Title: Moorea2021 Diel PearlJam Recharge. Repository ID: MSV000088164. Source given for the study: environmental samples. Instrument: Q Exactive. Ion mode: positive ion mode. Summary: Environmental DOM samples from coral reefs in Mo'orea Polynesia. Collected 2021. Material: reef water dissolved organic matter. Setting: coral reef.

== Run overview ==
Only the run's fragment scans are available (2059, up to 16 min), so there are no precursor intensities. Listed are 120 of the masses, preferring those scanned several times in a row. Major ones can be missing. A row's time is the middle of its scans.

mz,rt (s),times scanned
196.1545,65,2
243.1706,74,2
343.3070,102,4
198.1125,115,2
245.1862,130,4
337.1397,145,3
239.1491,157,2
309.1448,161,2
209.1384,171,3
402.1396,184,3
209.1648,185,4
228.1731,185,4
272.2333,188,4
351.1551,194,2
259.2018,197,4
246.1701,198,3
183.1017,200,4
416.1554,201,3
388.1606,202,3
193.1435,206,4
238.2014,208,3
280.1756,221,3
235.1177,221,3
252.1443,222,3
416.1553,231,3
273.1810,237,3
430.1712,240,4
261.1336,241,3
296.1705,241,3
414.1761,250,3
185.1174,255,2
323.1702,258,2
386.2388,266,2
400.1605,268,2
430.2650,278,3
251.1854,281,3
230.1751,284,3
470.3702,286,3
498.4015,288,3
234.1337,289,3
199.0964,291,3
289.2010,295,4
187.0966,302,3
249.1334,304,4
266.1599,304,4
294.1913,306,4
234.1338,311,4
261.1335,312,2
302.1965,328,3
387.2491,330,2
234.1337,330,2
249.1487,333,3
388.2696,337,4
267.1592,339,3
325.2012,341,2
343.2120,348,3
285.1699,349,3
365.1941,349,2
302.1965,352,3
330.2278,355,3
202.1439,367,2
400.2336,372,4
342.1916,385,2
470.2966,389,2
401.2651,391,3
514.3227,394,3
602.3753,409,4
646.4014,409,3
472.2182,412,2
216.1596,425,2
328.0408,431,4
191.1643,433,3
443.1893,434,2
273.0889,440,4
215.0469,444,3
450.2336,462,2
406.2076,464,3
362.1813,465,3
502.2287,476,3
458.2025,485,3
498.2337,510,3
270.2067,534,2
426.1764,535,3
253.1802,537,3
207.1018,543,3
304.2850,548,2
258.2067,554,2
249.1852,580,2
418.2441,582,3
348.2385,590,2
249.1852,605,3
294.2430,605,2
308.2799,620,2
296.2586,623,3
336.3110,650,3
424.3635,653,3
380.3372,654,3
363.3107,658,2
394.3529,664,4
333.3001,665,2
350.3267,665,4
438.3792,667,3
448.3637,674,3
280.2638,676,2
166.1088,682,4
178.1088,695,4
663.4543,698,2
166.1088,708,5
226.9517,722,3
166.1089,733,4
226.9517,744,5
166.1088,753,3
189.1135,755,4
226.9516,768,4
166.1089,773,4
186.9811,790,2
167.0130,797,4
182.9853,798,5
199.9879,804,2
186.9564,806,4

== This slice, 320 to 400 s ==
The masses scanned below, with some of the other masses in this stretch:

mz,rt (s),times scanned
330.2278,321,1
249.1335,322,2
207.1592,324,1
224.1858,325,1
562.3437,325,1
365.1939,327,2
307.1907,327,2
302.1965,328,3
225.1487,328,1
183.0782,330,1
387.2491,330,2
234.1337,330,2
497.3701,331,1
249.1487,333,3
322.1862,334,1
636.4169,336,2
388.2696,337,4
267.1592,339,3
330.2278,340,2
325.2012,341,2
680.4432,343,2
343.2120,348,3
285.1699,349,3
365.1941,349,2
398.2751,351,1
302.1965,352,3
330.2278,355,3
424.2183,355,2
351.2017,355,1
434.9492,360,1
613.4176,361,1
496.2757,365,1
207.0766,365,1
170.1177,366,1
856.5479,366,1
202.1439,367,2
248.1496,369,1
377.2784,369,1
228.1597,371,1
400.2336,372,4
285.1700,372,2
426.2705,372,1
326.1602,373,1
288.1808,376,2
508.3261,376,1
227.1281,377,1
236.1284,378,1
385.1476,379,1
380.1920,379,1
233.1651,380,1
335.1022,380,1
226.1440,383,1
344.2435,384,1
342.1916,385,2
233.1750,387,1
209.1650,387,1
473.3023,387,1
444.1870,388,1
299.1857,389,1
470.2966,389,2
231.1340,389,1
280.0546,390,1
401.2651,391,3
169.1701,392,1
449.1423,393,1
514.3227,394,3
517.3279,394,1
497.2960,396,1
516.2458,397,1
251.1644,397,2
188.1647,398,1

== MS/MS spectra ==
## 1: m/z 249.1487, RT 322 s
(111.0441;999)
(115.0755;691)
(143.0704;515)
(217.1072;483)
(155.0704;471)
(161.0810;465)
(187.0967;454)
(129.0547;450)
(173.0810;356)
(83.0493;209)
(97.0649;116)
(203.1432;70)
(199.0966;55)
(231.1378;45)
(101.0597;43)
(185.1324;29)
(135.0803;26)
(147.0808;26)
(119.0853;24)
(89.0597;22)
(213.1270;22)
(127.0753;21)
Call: Composition C15H21O3+; not identified further.
Peak assignments:
- 83.0493: C5H7O+
- 97.0649: C6H9O+
- 101.0597: C5H9O2+
- 111.0441: C6H7O2+
- 115.0755: C6H11O2+
- 129.0547: C6H9O3+
- 143.0704: C7H11O3+
- 155.0704: C8H11O3+ loss of C7H10
- 203.1432: C14H19O+ loss of CH2O2
- 231.1378: C15H19O2+ loss of H2O

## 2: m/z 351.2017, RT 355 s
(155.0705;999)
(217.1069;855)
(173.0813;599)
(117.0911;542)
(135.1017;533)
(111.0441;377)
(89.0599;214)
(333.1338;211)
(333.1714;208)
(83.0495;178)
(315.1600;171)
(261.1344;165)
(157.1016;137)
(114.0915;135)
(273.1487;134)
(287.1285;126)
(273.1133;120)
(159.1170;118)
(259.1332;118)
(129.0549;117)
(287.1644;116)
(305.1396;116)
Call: Likely formula C16H30O8 ([M+H]+, ion C16H31O8+).
Peak assignments:
- 83.0495: C5H7O+
- 89.0599: C4H9O2+
- 111.0441: C6H7O2+
- 117.0911: C6H13O2+
- 129.0549: C6H9O3+
- 135.1017: C6H15O3+
- 155.0705: C8H11O3+
- 157.1016: C12H13+
- 159.1170: C12H15+
- 173.0813: C8H13O4+
- 217.1069: C10H17O5+
- 261.1344: C12H21O6+ loss of C4H10O2

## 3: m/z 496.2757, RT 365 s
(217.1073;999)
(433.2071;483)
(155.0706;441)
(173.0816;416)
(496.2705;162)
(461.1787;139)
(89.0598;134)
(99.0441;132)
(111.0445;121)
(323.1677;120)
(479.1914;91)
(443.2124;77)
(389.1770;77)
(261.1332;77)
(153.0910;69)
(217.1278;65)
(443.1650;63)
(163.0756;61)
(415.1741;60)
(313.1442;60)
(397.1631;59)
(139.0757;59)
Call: Tentative composition C22H42NO11+.
Peak assignments:
- 89.0598: C4H9O2+
- 99.0441: C5H7O2+
- 111.0445: C6H7O2+
- 139.0757: C8H11O2+
- 153.0910: C9H13O2+
- 155.0706: C8H11O3+
- 163.0756: C10H11O2+
- 173.0816: C8H13O4+
- 217.1073: C10H17O5+
- 261.1332: C12H21O6+
- 433.2071: C20H33O10+
- 496.2705: precursor

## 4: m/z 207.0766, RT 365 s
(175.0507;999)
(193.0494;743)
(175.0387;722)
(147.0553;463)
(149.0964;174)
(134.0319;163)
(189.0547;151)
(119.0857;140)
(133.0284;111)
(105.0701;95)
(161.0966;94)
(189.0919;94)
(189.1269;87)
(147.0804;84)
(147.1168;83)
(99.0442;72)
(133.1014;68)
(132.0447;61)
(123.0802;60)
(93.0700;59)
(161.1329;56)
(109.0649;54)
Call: Tentative composition C10H11N2O3+.

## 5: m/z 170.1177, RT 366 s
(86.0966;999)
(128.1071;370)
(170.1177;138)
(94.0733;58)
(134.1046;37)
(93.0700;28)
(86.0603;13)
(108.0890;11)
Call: Likely formula C9H15NO2 ([M+H]+, ion C9H16NO2+).
Peak assignments:
- 86.0966: C5H12N+ loss of C4H4O2
- 128.1071: C7H14NO+ loss of C2H2O
- 170.1177: precursor

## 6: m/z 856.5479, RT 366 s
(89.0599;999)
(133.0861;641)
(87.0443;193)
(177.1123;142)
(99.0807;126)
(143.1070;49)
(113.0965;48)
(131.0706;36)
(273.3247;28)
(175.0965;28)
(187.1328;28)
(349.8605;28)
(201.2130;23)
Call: Tentative composition C38H82NO19+.
Chance of each structure for C38H78O19 [M+NH4]+:
- CCC(CO)(COCCOCCOCCOCCOCCOCCOCCOCCO)COCCOCCOCCOCCOCCOCCOCCOCCO (in silico), p=8%
- OCCOCCOCCOCCOCCOCCOCCOCCOCCCCOCCOCCOCCOCCOCCOCCOCCOCCOCCO, p=4%
- none of these, p=88%
Peak assignments:
- 87.0443: C4H7O2+
- 89.0599: C4H9O2+
- 99.0807: C6H11O+
- 113.0965: C7H13O+
- 133.0861: C6H13O3+
- 143.1070: C8H15O2+
- 177.1123: C8H17O4+

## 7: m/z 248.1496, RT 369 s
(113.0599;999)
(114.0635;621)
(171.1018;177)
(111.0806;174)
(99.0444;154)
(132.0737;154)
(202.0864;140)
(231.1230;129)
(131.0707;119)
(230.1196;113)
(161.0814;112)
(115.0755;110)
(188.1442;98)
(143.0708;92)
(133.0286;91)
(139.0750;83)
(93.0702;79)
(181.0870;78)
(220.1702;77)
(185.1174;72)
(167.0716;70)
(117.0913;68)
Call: Likely formula C11H18O5 ([M+NH4]+, ion C11H22NO5+).
Peak assignments:
- 93.0702: C7H9+
- 99.0444: C5H7O2+
- 111.0806: C7H11O+
- 113.0599: C6H9O2+
- 115.0755: C6H11O2+
- 117.0913: C6H13O2+
- 131.0707: C6H11O3+
- 133.0286: C8H5O2+
- 139.0750: C8H11O2+
- 143.0708: C7H11O3+
- 161.0814: C7H13O4+ loss of C4H9NO
- 171.1018: C9H15O3+ loss of C2H7NO2
- 181.0870: C10H13O3+
- 185.1174: C10H17O3+ loss of CH5NO2
- 231.1230: C11H19O5+ loss of NH3

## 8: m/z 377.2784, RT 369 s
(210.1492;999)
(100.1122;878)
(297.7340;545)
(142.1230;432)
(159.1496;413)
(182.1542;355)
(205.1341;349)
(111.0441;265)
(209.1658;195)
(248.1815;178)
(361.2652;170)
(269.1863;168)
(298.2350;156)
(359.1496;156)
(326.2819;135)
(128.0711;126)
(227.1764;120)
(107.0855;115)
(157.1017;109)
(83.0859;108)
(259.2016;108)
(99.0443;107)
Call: Small ions: 159.1496 C8H19N2O+, 157.1017 C12H13+, 142.1230 C8H16NO+, 128.0711 C6H10NO2+, 111.0441 C6H7O2+, 107.0855 C8H11+, 100.1122 C6H14N+, 99.0443 C5H7O2+, 83.0859 C6H11+. No confident formula. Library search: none.

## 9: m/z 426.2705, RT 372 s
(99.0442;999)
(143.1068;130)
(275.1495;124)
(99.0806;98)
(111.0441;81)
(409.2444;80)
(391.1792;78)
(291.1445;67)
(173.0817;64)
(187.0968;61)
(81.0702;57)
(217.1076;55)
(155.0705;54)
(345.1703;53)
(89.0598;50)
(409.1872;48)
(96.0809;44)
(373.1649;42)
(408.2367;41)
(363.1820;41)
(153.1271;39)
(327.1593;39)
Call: Tentative composition C19H40NO9+.
Peak assignments:
- 81.0702: C6H9+
- 89.0598: C4H9O2+
- 96.0809: C6H10N+
- 99.0442: C5H7O2+
- 99.0806: C6H11O+
- 111.0441: C6H7O2+
- 143.1068: C8H15O2+
- 155.0705: C8H11O3+
- 173.0817: C8H13O4+
- 187.0968: C9H15O4+
- 217.1076: C10H17O5+
- 409.2444: C19H37O9+ loss of NH3

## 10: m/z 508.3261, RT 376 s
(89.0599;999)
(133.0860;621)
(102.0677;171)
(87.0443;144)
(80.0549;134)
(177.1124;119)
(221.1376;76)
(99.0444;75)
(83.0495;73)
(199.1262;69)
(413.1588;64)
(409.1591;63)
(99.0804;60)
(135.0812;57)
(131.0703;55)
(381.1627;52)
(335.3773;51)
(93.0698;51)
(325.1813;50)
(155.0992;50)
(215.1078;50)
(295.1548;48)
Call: Tentative composition C28H46NO7+. A better scan would help confirm this.
Peak assignments:
- 83.0495: C5H7O+
- 87.0443: C4H7O2+
- 93.0698: C7H9+
- 99.0444: C5H7O2+
- 99.0804: C6H11O+
- 131.0703: C6H11O3+
- 135.0812: C9H11O+
- 215.1078: C14H15O2+
- 295.1548: C16H23O5+

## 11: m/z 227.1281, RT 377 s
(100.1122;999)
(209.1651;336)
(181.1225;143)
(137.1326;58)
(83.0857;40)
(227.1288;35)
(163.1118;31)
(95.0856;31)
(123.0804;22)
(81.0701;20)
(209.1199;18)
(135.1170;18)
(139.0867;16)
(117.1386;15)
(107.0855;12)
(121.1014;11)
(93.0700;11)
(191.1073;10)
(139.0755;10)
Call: Composition C12H19O4+; not identified further. A better scan would help confirm this. Much of the strong signal is not assigned to this ion.

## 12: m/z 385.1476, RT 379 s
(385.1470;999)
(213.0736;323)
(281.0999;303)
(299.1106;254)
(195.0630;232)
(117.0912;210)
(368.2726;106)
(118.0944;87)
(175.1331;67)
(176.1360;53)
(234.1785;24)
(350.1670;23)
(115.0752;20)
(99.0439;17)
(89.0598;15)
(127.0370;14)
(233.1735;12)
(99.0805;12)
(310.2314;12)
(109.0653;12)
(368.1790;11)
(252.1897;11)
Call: [M+Na]+ of C16H26O9; a weak lead is CC(O)CC(=O)OC(C)CC(=O)OC(C)CC(=O)OC(C)CC(=O)O or something close to it.
Chance of each structure for C16H26O9 [M+Na]+:
- CC(O)CC(=O)OC(C)CC(=O)OC(C)CC(=O)OC(C)CC(=O)O, p=40%
- none of these, p=60%
Peak assignments:
- 89.0598: C4H9O2+
- 99.0439: C5H7O2+
- 115.0752: C6H11O2+
- 117.0912: C6H13O2+
- 127.0370: C4H8NaO3+
- 175.1331: C9H19O3+
- 195.0630: C8H12NaO4+
- 213.0736: C8H14NaO5+
- 281.0999: C12H18NaO6+
- 299.1106: C12H20NaO7+ loss of C4H6O2
- 385.1470: precursor

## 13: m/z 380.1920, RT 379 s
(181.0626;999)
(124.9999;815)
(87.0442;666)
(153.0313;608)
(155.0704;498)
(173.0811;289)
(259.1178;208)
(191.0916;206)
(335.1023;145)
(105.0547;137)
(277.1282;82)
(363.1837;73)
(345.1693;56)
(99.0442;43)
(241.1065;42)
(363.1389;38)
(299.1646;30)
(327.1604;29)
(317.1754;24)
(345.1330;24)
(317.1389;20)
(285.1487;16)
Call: Appears at about the same time as scan 12, and together they fit one molecule, C16H26O9, as [M+Na]+ there and [M+NH4]+ here. So this ion is probably C16H30NO9+.

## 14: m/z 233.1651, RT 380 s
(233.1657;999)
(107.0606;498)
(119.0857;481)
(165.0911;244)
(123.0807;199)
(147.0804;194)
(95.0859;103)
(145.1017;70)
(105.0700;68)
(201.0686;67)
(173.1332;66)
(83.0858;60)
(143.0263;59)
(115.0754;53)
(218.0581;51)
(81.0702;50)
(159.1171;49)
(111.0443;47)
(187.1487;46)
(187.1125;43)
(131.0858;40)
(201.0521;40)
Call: Tentative composition C14H21N2O+. A better scan would help confirm this.
Peak assignments:
- 81.0702: C6H9+
- 83.0858: C6H11+
- 95.0859: C7H11+
- 105.0700: C8H9+
- 107.0606: C6H7N2+
- 119.0857: C9H11+
- 123.0807: C8H11O+
- 131.0858: C10H11+
- 145.1017: C11H13+ loss of C3H8N2O
- 147.0804: C10H11O+ loss of C4H10N2
- 159.1171: C12H15+ loss of C2H6N2O
- 173.1332: C13H17+ loss of CH4N2O
- 187.1125: C13H15O+ loss of CH6N2
- 233.1657: precursor

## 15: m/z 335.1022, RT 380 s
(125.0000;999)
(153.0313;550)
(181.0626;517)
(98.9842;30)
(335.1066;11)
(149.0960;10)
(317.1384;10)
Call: [M+H]+ of C10H24O8P2; best candidate, uncertain: 2-diethoxyphosphoryloxyethyl diethyl phosphate, CCOP(=O)(OCC)OCCOP(=O)(OCC)OCC.
Chance of each structure for C10H24O8P2 [M+H]+:
- 2-diethoxyphosphoryloxyethyl diethyl phosphate, CCOP(=O)(OCC)OCCOP(=O)(OCC)OCC, p=70%
- none of these, p=30%
Peak assignments:
- 125.0000: C2H6O4P+
- 153.0313: C4H10O4P+
- 181.0626: C6H14O4P+

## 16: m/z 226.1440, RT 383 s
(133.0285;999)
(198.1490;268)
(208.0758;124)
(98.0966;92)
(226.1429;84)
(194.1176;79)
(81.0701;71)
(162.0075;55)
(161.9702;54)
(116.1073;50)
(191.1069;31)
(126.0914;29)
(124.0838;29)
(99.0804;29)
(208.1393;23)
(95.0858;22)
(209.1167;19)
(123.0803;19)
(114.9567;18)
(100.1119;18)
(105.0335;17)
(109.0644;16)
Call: Composition C12H20NO3+; not identified further. Much of the strong signal is not assigned to this ion.

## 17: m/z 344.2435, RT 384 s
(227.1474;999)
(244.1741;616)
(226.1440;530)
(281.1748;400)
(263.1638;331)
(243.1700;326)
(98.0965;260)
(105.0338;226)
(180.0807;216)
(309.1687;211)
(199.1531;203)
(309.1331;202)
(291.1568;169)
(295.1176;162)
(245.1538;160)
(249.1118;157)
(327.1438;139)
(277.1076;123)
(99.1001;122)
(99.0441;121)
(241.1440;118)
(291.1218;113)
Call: Composition C18H34NO5+; not identified further. A better scan would help confirm this.

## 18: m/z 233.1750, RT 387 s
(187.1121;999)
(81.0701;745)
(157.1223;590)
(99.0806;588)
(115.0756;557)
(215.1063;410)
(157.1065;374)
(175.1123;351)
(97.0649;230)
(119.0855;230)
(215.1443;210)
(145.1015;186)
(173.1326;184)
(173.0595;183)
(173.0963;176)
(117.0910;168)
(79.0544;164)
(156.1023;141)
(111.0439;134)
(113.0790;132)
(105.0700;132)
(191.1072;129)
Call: Composition C12H25O4+; not identified further.
Peak assignments:
- 79.0544: C6H7+
- 81.0701: C6H9+
- 97.0649: C6H9O+
- 99.0806: C6H11O+
- 105.0700: C8H9+
- 111.0439: C6H7O2+
- 115.0756: C6H11O2+
- 117.0910: C6H13O2+
- 119.0855: C9H11+
- 145.1015: C11H13+
- 157.1223: C9H17O2+ loss of C3H8O2

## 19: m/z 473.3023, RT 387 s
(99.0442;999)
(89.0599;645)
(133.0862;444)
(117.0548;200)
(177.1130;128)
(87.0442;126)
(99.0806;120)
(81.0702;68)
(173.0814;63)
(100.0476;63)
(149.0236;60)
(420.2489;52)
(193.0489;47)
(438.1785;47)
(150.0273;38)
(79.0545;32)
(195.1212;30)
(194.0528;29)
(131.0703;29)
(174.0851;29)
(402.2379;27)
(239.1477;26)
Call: Small ions: 133.0862 C6H13O3+, 117.0548 C5H9O3+, 99.0806 C6H11O+, 99.0442 C5H7O2+, 89.0599 C4H9O2+, 87.0442 C4H7O2+, 81.0702 C6H9+. Commonly read as 133.0862 (polyethylene glycol unit), 89.0599 (polyethylene glycol unit), though other structures fit. No confident formula. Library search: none.

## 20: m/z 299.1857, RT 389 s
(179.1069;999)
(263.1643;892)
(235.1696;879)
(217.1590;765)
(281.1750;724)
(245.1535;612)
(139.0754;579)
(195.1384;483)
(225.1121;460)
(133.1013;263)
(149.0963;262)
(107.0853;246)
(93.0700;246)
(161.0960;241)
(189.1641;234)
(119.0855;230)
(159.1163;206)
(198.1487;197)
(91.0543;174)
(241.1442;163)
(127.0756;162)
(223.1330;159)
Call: Composition C16H27O5+; not identified further.
Peak assignments:
- 91.0543: C7H7+
- 93.0700: C7H9+
- 107.0853: C8H11+
- 119.0855: C9H11+
- 127.0756: C7H11O2+
- 133.1013: C10H13+
- 139.0754: C8H11O2+
- 149.0963: C10H13O+
- 159.1163: C12H15+
- 161.0960: C11H13O+
- 179.1069: C11H15O2+
- 189.1641: C14H21+
- 195.1384: C12H19O2+
- 217.1590: C15H21O+
- 223.1330: C13H19O3+ loss of C3H8O2
- 225.1121: C12H17O4+ loss of C4H10O
- 235.1696: C15H23O2+ loss of CH2O2 + H2O
- 241.1442: C13H21O4+ loss of C3H6O
- 245.1535: C16H21O2+ loss of 3 H2O
- 263.1643: C16H23O3+ loss of 2 H2O
- 281.1750: C16H25O4+ loss of H2O

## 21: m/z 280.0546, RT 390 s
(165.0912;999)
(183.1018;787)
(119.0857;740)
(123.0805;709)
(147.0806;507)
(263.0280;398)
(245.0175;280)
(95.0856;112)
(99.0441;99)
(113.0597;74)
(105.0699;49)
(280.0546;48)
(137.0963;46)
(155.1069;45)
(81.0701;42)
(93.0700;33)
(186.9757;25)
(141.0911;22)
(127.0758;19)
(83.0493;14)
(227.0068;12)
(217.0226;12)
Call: Likely formula C10H15BrO3 ([M+NH4]+, ion C10H19BrNO3+).
Peak assignments:
- 81.0701: C6H9+
- 95.0856: C7H11+
- 99.0441: C5H7O2+
- 105.0699: C8H9+
- 113.0597: C6H9O2+
- 119.0857: C9H11+
- 123.0805: C8H11O+
- 137.0963: C9H13O+
- 147.0806: C10H11O+
- 155.1069: C9H15O2+
- 245.0175: C10H14BrO2+ loss of H2O + NH3
- 263.0280: C10H16BrO3+ loss of NH3
- 280.0546: precursor

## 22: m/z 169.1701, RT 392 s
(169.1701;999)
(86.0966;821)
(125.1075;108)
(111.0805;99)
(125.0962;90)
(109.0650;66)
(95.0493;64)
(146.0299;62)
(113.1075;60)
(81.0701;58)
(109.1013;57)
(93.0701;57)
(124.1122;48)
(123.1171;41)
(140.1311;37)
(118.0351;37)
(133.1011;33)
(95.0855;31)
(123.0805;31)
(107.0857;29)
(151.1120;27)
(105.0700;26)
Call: Likely formula C10H20N2 ([M+H]+, ion C10H21N2+).
Peak assignments:
- 81.0701: C6H9+ loss of C4H12N2
- 86.0966: C5H12N+ loss of C5H9N
- 109.1013: C8H13+ loss of C2H8N2
- 113.1075: C6H13N2+ loss of C4H8
- 123.1171: C9H15+ loss of CH6N2
- 124.1122: C8H14N+ loss of C2H7N
- 125.1075: C7H13N2+ loss of C3H8
- 169.1701: precursor

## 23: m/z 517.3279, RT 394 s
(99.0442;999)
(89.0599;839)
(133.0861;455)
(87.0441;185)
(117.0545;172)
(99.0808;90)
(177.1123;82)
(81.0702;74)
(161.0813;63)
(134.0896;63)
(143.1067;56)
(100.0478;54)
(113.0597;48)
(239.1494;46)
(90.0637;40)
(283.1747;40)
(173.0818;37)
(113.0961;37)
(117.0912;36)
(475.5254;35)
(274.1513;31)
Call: Small ions: 143.1067 C8H15O2+, 133.0861 C6H13O3+, 117.0545 C5H9O3+, 99.0808 C6H11O+, 99.0442 C5H7O2+, 89.0599 C4H9O2+, 87.0441 C4H7O2+, 81.0702 C6H9+. Commonly read as 133.0861 (polyethylene glycol unit), 89.0599 (polyethylene glycol unit), though other structures fit. No confident formula. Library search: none.

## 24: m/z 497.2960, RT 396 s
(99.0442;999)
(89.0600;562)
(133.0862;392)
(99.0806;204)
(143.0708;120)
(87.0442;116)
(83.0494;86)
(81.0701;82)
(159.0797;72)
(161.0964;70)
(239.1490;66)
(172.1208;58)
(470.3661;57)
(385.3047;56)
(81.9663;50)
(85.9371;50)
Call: Small ions: 143.0708 C7H11O3+, 133.0862 C6H13O3+, 99.0806 C6H11O+, 99.0442 C5H7O2+, 89.0600 C4H9O2+, 87.0442 C4H7O2+, 83.0494 C5H7O+, 81.0701 C6H9+. Commonly read as 133.0862 (polyethylene glycol unit), 89.0600 (polyethylene glycol unit), though other structures fit. No confident formula. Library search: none.

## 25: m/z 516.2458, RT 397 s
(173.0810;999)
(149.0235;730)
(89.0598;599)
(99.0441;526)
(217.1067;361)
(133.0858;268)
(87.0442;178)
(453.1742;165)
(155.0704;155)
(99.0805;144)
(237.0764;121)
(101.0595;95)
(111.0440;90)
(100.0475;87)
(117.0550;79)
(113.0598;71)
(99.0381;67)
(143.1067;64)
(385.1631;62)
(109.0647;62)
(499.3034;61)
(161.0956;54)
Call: Likely formula C24H34O11 ([M+NH4]+, ion C24H38NO11+).
Peak assignments:
- 87.0442: C4H7O2+
- 89.0598: C4H9O2+
- 99.0441: C5H7O2+
- 99.0805: C6H11O+
- 101.0595: C5H9O2+
- 109.0647: C7H9O+
- 111.0440: C6H7O2+
- 113.0598: C6H9O2+
- 117.0550: C5H9O3+
- 133.0858: C6H13O3+
- 143.1067: C8H15O2+
- 149.0235: C8H5O3+
- 155.0704: C8H11O3+
- 161.0956: C11H13O+
- 173.0810: C8H13O4+
- 217.1067: C10H17O5+
- 237.0764: C12H13O5+
- 453.1742: C22H29O10+

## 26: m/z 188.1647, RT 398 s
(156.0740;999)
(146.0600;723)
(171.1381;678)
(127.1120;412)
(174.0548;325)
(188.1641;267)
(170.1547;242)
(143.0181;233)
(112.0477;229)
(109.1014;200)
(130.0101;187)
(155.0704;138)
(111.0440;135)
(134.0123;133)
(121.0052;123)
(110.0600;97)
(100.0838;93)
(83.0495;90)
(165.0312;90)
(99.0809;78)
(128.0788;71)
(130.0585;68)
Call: Tentative composition C10H22NO2+. Much of the strong signal is not assigned to this ion.

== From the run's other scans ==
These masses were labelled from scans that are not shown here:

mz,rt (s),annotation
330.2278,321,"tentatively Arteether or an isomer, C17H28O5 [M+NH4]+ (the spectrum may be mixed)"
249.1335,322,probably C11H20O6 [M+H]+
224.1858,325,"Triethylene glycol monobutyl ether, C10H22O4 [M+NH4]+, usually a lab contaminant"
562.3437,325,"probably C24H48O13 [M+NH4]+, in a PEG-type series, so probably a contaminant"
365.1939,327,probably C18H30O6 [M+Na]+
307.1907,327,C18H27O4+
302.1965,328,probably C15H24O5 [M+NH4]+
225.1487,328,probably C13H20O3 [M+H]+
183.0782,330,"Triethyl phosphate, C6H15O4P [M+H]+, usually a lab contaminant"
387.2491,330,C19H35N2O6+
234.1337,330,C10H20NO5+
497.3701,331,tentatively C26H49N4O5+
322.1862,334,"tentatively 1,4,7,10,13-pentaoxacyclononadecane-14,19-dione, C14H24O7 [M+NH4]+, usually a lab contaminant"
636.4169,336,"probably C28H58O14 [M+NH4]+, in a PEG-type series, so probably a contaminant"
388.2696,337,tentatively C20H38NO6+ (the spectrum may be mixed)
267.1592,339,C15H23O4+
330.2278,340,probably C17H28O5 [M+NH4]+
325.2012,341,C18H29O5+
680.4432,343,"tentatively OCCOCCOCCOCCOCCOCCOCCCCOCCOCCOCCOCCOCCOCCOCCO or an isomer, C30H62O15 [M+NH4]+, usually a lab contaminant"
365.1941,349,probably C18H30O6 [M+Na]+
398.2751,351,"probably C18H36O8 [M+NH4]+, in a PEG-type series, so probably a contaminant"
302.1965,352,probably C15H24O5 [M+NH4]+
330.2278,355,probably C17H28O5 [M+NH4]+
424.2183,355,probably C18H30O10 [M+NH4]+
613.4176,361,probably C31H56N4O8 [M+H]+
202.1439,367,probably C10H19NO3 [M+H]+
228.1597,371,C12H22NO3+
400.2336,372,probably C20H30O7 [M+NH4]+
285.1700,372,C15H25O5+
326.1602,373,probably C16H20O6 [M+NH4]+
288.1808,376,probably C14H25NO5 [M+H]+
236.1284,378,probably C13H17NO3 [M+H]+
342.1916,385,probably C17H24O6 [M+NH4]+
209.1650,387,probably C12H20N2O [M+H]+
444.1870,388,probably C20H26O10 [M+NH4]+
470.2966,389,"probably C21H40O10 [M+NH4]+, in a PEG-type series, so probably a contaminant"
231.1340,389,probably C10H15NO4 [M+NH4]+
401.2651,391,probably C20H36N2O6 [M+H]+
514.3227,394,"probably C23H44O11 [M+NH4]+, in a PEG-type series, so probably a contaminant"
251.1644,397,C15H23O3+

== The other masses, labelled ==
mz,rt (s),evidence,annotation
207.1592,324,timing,"probably [M+H]+ of the molecule that gives 224.1858 (Triethylene glycol monobutyl ether), usually a lab contaminant"
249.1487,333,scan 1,C15H21O3+
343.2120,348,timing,probably [M+H]+ of the molecule that gives 365.1941 (C18H30O6)
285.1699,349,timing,probably [M+H]+ of the molecule that gives 302.1965 (C15H24O5)
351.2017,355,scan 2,probably C16H30O8 [M+H]+
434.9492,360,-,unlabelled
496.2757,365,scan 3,tentatively C22H42NO11+
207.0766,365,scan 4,tentatively C10H11N2O3+
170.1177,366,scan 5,probably C9H15NO2 [M+H]+
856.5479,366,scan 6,"tentatively C38H82NO19+, in a PEG-type series, so probably a contaminant"
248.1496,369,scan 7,probably C11H18O5 [M+NH4]+
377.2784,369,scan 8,unlabelled
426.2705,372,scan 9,"tentatively C19H40NO9+, in a PEG-type series, so probably a contaminant"
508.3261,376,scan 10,tentatively C28H46NO7+
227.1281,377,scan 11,probably C12H19O4+ (the spectrum may be mixed)
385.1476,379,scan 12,"tentatively CC(O)CC(=O)OC(C)CC(=O)OC(C)CC(=O)OC(C)CC(=O)O or an isomer, C16H26O9 [M+Na]+"
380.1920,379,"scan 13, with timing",probably [M+NH4]+ of the molecule that gives 385.1476 (C16H26O9)
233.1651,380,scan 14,tentatively C14H21N2O+
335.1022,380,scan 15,"tentatively 2-diethoxyphosphoryloxyethyl diethyl phosphate, C10H24O8P2 [M+H]+, usually a lab contaminant"
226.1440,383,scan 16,probably C12H20NO3+ (the spectrum may be mixed)
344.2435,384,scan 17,probably C18H34NO5+
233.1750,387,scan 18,C12H25O4+
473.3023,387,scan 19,unlabelled
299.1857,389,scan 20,C16H27O5+
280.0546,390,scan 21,probably C10H15BrO3 [M+NH4]+
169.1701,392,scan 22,probably C10H20N2 [M+H]+
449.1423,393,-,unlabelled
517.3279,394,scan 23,unlabelled
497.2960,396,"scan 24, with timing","probably [M+H]+ of the molecule that gives 514.3227 (C23H44O11), in a PEG-type series, so probably a contaminant"
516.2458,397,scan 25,probably C24H34O11 [M+NH4]+
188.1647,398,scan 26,tentatively C10H22NO2+ (the spectrum may be mixed)

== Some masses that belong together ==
- At 325 s, 2 masses probably come from one molecule, Triethylene glycol monobutyl ether (C10H22O4), usually a lab contaminant: 224.1858 [M+NH4]+ and 207.1592 [M+H]+.
- At 349 s, 2 masses probably come from one molecule, C18H30O6: 365.1941 [M+Na]+ and 343.2120 [M+H]+.
- At 352 s, 2 masses probably come from one molecule, C15H24O5: 302.1965 [M+NH4]+ and 285.1699 [M+H]+.
- At 379 s, 2 masses probably come from one molecule, tentatively CC(O)CC(=O)OC(C)CC(=O)OC(C)CC(=O)OC(C)CC(=O)O or an isomer (C16H26O9): 385.1476 [M+Na]+ and 380.1920 [M+NH4]+.
- At 394 s, 2 masses probably come from one molecule, C23H44O11, in a PEG-type series, so probably a contaminant: 514.3227 [M+NH4]+ and 497.2960 [M+H]+.